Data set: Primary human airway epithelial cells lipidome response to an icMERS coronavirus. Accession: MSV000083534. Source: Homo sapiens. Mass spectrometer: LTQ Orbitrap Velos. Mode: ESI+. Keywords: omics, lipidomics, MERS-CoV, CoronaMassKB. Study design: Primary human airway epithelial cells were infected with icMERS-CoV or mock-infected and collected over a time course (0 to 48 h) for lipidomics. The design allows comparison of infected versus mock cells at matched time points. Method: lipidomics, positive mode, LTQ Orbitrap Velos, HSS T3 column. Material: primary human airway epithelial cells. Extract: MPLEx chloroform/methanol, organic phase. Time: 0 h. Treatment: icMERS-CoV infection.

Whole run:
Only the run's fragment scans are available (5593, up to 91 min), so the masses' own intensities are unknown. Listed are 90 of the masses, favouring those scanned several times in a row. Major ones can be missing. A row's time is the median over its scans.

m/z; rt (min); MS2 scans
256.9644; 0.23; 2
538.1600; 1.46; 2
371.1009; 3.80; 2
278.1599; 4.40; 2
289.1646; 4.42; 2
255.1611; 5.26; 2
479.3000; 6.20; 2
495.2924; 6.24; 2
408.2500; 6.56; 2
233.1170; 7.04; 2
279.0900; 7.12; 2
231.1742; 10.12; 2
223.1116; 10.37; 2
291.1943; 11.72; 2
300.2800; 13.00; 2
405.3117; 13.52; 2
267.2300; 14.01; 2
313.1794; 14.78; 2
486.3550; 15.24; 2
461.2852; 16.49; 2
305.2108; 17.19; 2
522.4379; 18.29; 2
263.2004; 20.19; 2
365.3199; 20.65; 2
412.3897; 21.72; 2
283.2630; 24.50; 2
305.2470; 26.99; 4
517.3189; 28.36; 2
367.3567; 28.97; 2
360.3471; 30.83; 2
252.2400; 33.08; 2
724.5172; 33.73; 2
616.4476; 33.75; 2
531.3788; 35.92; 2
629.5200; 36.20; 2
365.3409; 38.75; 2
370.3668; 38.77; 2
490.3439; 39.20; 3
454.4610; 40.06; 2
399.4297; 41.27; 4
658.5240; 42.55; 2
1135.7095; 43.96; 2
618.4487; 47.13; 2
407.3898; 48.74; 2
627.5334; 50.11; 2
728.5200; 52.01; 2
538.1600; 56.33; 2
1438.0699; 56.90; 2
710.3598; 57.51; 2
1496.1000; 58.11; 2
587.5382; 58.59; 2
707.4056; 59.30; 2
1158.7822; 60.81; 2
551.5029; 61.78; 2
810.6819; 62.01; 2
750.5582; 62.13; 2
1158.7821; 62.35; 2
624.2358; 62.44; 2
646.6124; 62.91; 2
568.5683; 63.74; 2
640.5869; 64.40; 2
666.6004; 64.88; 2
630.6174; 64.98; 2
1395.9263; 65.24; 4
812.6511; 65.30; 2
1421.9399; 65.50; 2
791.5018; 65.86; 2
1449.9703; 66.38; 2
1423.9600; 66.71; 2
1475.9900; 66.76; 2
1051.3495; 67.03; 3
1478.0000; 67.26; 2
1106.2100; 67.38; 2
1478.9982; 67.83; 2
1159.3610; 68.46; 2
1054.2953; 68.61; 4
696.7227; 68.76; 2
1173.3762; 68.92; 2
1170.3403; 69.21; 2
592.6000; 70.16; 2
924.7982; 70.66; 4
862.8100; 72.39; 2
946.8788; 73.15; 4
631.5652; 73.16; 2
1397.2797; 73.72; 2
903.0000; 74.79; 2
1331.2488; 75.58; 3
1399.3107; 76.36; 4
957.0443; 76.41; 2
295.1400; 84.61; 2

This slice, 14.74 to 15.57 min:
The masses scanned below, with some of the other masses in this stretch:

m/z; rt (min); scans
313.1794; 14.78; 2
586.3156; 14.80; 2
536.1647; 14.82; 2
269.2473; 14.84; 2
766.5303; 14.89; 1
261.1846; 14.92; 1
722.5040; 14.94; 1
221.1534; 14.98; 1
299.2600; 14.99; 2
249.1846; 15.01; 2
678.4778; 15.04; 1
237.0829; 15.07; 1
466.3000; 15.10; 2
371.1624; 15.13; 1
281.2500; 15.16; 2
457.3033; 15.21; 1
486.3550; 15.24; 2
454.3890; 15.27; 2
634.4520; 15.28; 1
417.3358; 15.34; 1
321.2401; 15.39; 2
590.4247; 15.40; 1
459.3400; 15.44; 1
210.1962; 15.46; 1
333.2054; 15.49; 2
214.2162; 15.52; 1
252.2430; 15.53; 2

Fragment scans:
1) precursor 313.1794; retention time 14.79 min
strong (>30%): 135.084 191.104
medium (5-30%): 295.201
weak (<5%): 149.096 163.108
Composition C20H25O3+; not identified further. This scan alone may not settle the call. Some main peaks are unassigned, so the spectrum may be mixed.

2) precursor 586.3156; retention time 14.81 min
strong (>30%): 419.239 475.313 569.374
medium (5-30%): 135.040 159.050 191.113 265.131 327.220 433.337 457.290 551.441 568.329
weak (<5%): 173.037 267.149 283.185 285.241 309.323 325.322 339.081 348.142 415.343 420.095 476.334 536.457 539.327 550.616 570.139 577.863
Composition C36H44NO6+; not identified further. This scan alone may not settle the call. Some main peaks are unassigned, so the spectrum may be mixed.

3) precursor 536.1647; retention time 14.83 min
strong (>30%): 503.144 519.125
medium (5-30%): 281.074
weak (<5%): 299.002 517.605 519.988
Reads as siloxane background ion. This scan alone may not settle the call. Estimated probability 0.93.

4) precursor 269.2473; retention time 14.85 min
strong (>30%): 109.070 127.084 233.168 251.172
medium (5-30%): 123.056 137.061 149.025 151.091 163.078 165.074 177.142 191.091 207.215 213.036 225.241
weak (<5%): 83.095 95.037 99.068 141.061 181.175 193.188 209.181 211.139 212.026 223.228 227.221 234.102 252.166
Composition C17H33O2+; not identified further. This scan alone may not settle the call. Some main peaks are unassigned, so the spectrum may be mixed.

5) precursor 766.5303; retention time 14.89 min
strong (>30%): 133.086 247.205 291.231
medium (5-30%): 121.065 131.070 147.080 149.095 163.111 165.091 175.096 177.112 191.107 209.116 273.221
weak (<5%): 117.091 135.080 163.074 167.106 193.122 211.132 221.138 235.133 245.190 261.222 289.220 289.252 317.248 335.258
[M+NH4]+ of C39H72O13; a weak lead is CCCCCCCCCc1ccc(OCCOCCOCCOCCOCCOCCOCCOCCOCCOCCOCCOCCO)cc1 or something close to it. Estimated probability 0.53. Class: Phenol ethers.
Assigned peaks:
  m/z 121.065 C8H9O+
  m/z 131.070 C6H11O3+
  m/z 133.086 C6H13O3+
  m/z 147.080 C10H11O+
  m/z 149.095 C10H13O+
  m/z 163.111 C11H15O+
  m/z 165.091 C10H13O2+
  m/z 175.096 C8H15O4+
  m/z 177.112 C8H17O4+
  m/z 191.107 C12H15O2+
  m/z 209.116 C12H17O3+
  m/z 247.205 C17H27O+
  m/z 273.221 C19H29O+
  m/z 289.252 C20H33O+
  m/z 291.231 C19H31O2+
Ranked candidates for C39H72O13 [M+NH4]+:
  CCCCCCCCCc1ccc(OCCOCCOCCOCCOCCOCCOCCOCCOCCOCCOCCOCCO)cc1 0.20
  CCC(C)CCC(CC)c1ccc(OCCOCCOCCOCCOCCOCCOCCOCCOCCOCCOCCOCCO)cc1 0.04
  CCCCCCC(C)(C)c1ccc(OCCOCCOCCOCCOCCOCCOCCOCCOCCOCCOCCOCCO)cc1 0.03
  other 0.73

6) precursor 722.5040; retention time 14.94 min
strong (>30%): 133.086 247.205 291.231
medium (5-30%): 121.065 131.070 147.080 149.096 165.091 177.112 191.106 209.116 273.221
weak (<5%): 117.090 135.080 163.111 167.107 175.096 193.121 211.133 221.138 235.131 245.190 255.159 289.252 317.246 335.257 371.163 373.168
[M+NH4]+ of C37H68O12; a weak lead is CCCCCCCCCc1ccc(OCCOCCOCCOCCOCCOCCOCCOCCOCCOCCOCCO)cc1 or something close to it. Estimated probability 0.53. Class: Phenol ethers.
Assigned peaks:
  m/z 121.065 C8H9O+
  m/z 131.070 C6H11O3+
  m/z 133.086 C6H13O3+
  m/z 147.080 C10H11O+
  m/z 149.096 C10H13O+
  m/z 163.111 C11H15O+
  m/z 165.091 C10H13O2+
  m/z 175.096 C8H15O4+
  m/z 177.112 C8H17O4+
  m/z 191.106 C12H15O2+
  m/z 209.116 C12H17O3+
  m/z 247.205 C17H27O+
  m/z 273.221 C19H29O+
  m/z 291.231 C19H31O2+
Ranked candidates for C37H68O12 [M+NH4]+:
  CCCCCCCCCc1ccc(OCCOCCOCCOCCOCCOCCOCCOCCOCCOCCOCCO)cc1 0.22
  CCCCCCC(C)(C)c1ccc(OCCOCCOCCOCCOCCOCCOCCOCCOCCOCCOCCO)cc1 0.05
  CCC(C)CCC(CC)c1ccc(OCCOCCOCCOCCOCCOCCOCCOCCOCCOCCOCCO)cc1 0.05
  CCCCCC(C)(CC)c1ccc(OCCOCCOCCOCCOCCOCCOCCOCCOCCOCCOCCO)cc1 0.04
  other 0.64

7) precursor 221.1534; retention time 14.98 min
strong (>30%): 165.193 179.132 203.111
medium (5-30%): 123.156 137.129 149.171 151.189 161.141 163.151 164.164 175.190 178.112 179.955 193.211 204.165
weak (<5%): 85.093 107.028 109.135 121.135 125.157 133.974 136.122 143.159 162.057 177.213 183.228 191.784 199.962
Composition C14H21O2+; not identified further. This scan alone may not settle the call. Some main peaks are unassigned, so the spectrum may be mixed.

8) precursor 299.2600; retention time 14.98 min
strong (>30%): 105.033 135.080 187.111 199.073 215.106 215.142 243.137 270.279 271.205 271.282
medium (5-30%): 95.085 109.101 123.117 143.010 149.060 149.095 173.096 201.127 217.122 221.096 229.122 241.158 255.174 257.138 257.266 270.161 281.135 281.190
Fragments with one fitting formula: 109.101 C8H13+, 95.085 C7H11+. No confident formula. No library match.

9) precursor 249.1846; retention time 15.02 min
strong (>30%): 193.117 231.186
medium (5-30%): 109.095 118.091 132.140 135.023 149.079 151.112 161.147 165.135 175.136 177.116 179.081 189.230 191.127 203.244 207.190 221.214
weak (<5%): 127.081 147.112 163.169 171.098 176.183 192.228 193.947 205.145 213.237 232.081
Composition C16H25O2+; not identified further. This scan alone may not settle the call. Some main peaks are unassigned, so the spectrum may be mixed.

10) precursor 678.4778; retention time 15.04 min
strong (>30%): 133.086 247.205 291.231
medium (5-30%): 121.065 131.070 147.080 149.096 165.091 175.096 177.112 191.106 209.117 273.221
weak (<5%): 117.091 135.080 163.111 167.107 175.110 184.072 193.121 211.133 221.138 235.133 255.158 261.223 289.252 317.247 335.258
[M+NH4]+ of C35H64O11; a weak lead is CCCCCCCCCc1ccc(OCCOCCOCCOCCOCCOCCOCCOCCOCCOCCO)cc1 or something close to it. Estimated probability 0.53. Class: Phenol ethers.
Assigned peaks:
  m/z 121.065 C8H9O+
  m/z 131.070 C6H11O3+
  m/z 133.086 C6H13O3+
  m/z 147.080 C10H11O+
  m/z 149.096 C10H13O+
  m/z 165.091 C10H13O2+
  m/z 175.096 C8H15O4+
  m/z 177.112 C8H17O4+
  m/z 191.106 C12H15O2+
  m/z 209.117 C12H17O3+
  m/z 247.205 C17H27O+
  m/z 273.221 C19H29O+
  m/z 291.231 C19H31O2+
Ranked candidates for C35H64O11 [M+NH4]+:
  CCCCCCCCCc1ccc(OCCOCCOCCOCCOCCOCCOCCOCCOCCOCCO)cc1 0.18
  CC(C)CC(C)CC(C)c1ccc(OCCOCCOCCOCCOCCOCCOCCOCCOCCOCCO)cc1 0.06
  CCC(C)CCC(CC)c1ccc(OCCOCCOCCOCCOCCOCCOCCOCCOCCOCCO)cc1 0.06
  CCCCCCC(C)(C)c1ccc(OCCOCCOCCOCCOCCOCCOCCOCCOCCOCCO)cc1 0.04
  CC(C)CCCCCCc1ccc(OCCOCCOCCOCCOCCOCCOCCOCCOCCOCCO)cc1 0.03
  other 0.63

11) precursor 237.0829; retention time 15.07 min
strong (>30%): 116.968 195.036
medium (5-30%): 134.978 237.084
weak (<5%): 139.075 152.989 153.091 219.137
Reads as inorganic or metal-containing ion. Estimated probability 0.93.

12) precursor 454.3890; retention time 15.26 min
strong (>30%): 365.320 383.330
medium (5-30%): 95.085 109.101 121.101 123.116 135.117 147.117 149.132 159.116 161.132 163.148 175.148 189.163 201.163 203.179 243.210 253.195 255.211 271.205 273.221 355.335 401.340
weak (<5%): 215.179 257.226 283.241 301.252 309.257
[M+NH4]+ of C27H48O4; a weak lead is 5beta-cholestane-3alpha,7alpha,12alpha,26-tetrol, CC(CO)CCCC(C)C1CCC2C3C(O)CC4CC(O)CCC4(C)C3CC(O)C12C or something close to it. This scan alone may not settle the call. Estimated probability 0.67.
Assigned peaks:
  m/z 95.085 C7H11+
  m/z 109.101 C8H13+
  m/z 121.101 C9H13+
  m/z 123.116 C9H15+
  m/z 135.117 C10H15+
  m/z 147.117 C11H15+
  m/z 149.132 C11H17+
  m/z 159.116 C12H15+
  m/z 161.132 C12H17+
  m/z 163.148 C12H19+
  m/z 175.148 C13H19+
  m/z 189.163 C14H21+
  m/z 201.163 C15H21+
  m/z 203.179 C15H23+
  m/z 215.179 C16H23+
  m/z 243.210 C18H27+
  m/z 355.335 C26H43+
  m/z 365.320 C27H41+
  m/z 383.330 C27H43O+
  m/z 401.340 C27H45O2+ loss of 2 H2O + NH3
Ranked candidates for C27H48O4 [M+NH4]+:
  5beta-cholestane-3alpha,7alpha,12alpha,26-tetrol, CC(CO)CCCC(C)C1CCC2C3C(O)CC4CC(O)CCC4(C)C3CC(O)C12C 0.28
  Cholestane-3,7,12,25-tetrol, CC(CCCC(C)(C)O)C1CCC2C3C(O)CC4CC(O)CCC4(C)C3CC(O)C12C 0.03
  other 0.69

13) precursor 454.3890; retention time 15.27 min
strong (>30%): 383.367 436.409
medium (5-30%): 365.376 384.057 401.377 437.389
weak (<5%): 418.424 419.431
Tentative composition C27H52NO4+. This scan alone may not settle the call. Some main peaks are unassigned, so the spectrum may be mixed.

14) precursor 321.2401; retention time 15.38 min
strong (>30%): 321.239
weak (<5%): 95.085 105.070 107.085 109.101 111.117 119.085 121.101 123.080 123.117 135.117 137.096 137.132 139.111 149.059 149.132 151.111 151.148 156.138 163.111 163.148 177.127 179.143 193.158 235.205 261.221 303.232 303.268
Tentative composition C18H34NaO3+. This spectrum alone may not be enough to confirm it. Estimated probability 0.59.
Assigned peaks:
  m/z 95.085 C7H11+
  m/z 105.070 C8H9+
  m/z 107.085 C8H11+
  m/z 109.101 C8H13+
  m/z 111.117 C8H15+
  m/z 119.085 C9H11+
  m/z 121.101 C9H13+
  m/z 123.080 C8H11O+
  m/z 123.117 C9H15+ loss of C9H19NaO3
  m/z 135.117 C10H15+
  m/z 137.096 C9H13O+
  m/z 137.132 C10H17+ loss of C8H17NaO3
  m/z 139.111 C9H15O+ loss of C9H19NaO2
  m/z 149.132 C11H17+
  m/z 151.111 C10H15O+
  m/z 151.148 C11H19+ loss of C7H15NaO3
  m/z 163.111 C11H15O+
  m/z 163.148 C12H19+
  m/z 179.143 C12H19O+
  m/z 193.158 C13H21O+
  m/z 235.205 C16H27O+
  m/z 261.221 C18H29O+
  m/z 321.239 C18H34NaO3+ (precursor)

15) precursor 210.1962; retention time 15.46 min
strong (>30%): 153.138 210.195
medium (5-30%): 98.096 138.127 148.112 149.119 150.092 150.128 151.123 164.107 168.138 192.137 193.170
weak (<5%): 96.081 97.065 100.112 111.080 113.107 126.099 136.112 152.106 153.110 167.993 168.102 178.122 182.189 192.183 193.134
Ion C12H24N3+, likely [M+H]+ of C12H23N3; structure open. Estimated probability 0.83.
Assigned peaks:
  m/z 98.096 C6H12N+ loss of C6H12N2
  m/z 138.127 C9H16N+ loss of C3H8N2
  m/z 150.128 C10H16N+ loss of C2H8N2
  m/z 151.123 C9H15N2+ loss of C3H9N
  m/z 153.138 C9H17N2+ loss of C3H7N
  m/z 193.170 C12H21N2+ loss of NH3
  m/z 210.195 C12H24N3+ (precursor)

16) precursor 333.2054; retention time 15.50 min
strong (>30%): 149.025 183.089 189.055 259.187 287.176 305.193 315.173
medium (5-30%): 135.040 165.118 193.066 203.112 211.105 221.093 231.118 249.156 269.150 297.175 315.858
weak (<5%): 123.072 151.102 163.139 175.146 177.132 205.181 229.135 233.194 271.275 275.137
Tentative composition C20H29O4+. Some main peaks are unassigned, so the spectrum may be mixed.

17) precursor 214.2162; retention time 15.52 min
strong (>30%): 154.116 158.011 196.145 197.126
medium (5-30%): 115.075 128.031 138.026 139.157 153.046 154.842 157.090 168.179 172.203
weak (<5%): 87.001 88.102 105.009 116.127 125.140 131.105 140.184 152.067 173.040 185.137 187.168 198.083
Tentative composition C13H28NO+. Some main peaks are unassigned, so the spectrum may be mixed.

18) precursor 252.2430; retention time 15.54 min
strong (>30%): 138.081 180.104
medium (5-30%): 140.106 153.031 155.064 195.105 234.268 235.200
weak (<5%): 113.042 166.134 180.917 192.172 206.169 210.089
Composition C15H30N3+; not identified further. This scan alone may not settle the call. Some main peaks are unassigned, so the spectrum may be mixed.

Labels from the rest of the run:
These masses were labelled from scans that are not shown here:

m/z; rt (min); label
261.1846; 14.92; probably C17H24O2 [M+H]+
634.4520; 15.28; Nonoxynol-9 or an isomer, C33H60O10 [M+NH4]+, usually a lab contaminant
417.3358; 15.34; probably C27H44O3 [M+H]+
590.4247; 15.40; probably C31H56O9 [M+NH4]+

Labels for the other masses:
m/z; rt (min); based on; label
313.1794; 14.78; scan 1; probably C20H25O3+ (the spectrum may be mixed)
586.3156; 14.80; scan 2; probably C36H44NO6+ (the spectrum may be mixed)
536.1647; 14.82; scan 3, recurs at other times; probably a siloxane background ion (perhaps background, or a peak's tail)
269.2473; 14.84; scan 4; probably C17H33O2+ (the spectrum may be mixed)
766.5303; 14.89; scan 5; tentatively CCCCCCCCCc1ccc(OCCOCCOCCOCCOCCOCCOCCOCCOCCOCCOCCOCCO)cc1 or an isomer, C39H72O13 [M+NH4]+, usually a lab contaminant
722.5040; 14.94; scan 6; tentatively CCCCCCCCCc1ccc(OCCOCCOCCOCCOCCOCCOCCOCCOCCOCCOCCO)cc1 or an isomer, C37H68O12 [M+NH4]+, usually a lab contaminant
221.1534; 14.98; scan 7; probably C14H21O2+ (the spectrum may be mixed)
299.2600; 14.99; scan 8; unknown
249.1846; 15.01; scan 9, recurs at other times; probably C16H25O2+ (the spectrum may be mixed) (perhaps background, or a peak's tail)
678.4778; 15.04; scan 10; tentatively CCCCCCCCCc1ccc(OCCOCCOCCOCCOCCOCCOCCOCCOCCOCCO)cc1 or an isomer, C35H64O11 [M+NH4]+, usually a lab contaminant
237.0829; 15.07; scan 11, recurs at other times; probably an inorganic or metal-containing ion (perhaps background, or a peak's tail)
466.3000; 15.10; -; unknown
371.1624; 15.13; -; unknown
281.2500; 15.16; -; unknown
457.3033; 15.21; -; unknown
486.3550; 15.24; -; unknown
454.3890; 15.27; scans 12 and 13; tentatively 5beta-cholestane-3alpha,7alpha,12alpha,26-tetrol or an isomer, C27H48O4 [M+NH4]+
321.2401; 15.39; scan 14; tentatively C18H34NaO3+
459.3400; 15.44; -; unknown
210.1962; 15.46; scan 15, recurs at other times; probably C12H23N3 [M+H]+ (perhaps background, or a peak's tail)
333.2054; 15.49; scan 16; tentatively C20H29O4+ (the spectrum may be mixed)
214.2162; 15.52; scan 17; tentatively C13H28NO+ (the spectrum may be mixed)
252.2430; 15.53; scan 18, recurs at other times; probably C15H30N3+ (the spectrum may be mixed) (perhaps background, or a peak's tail)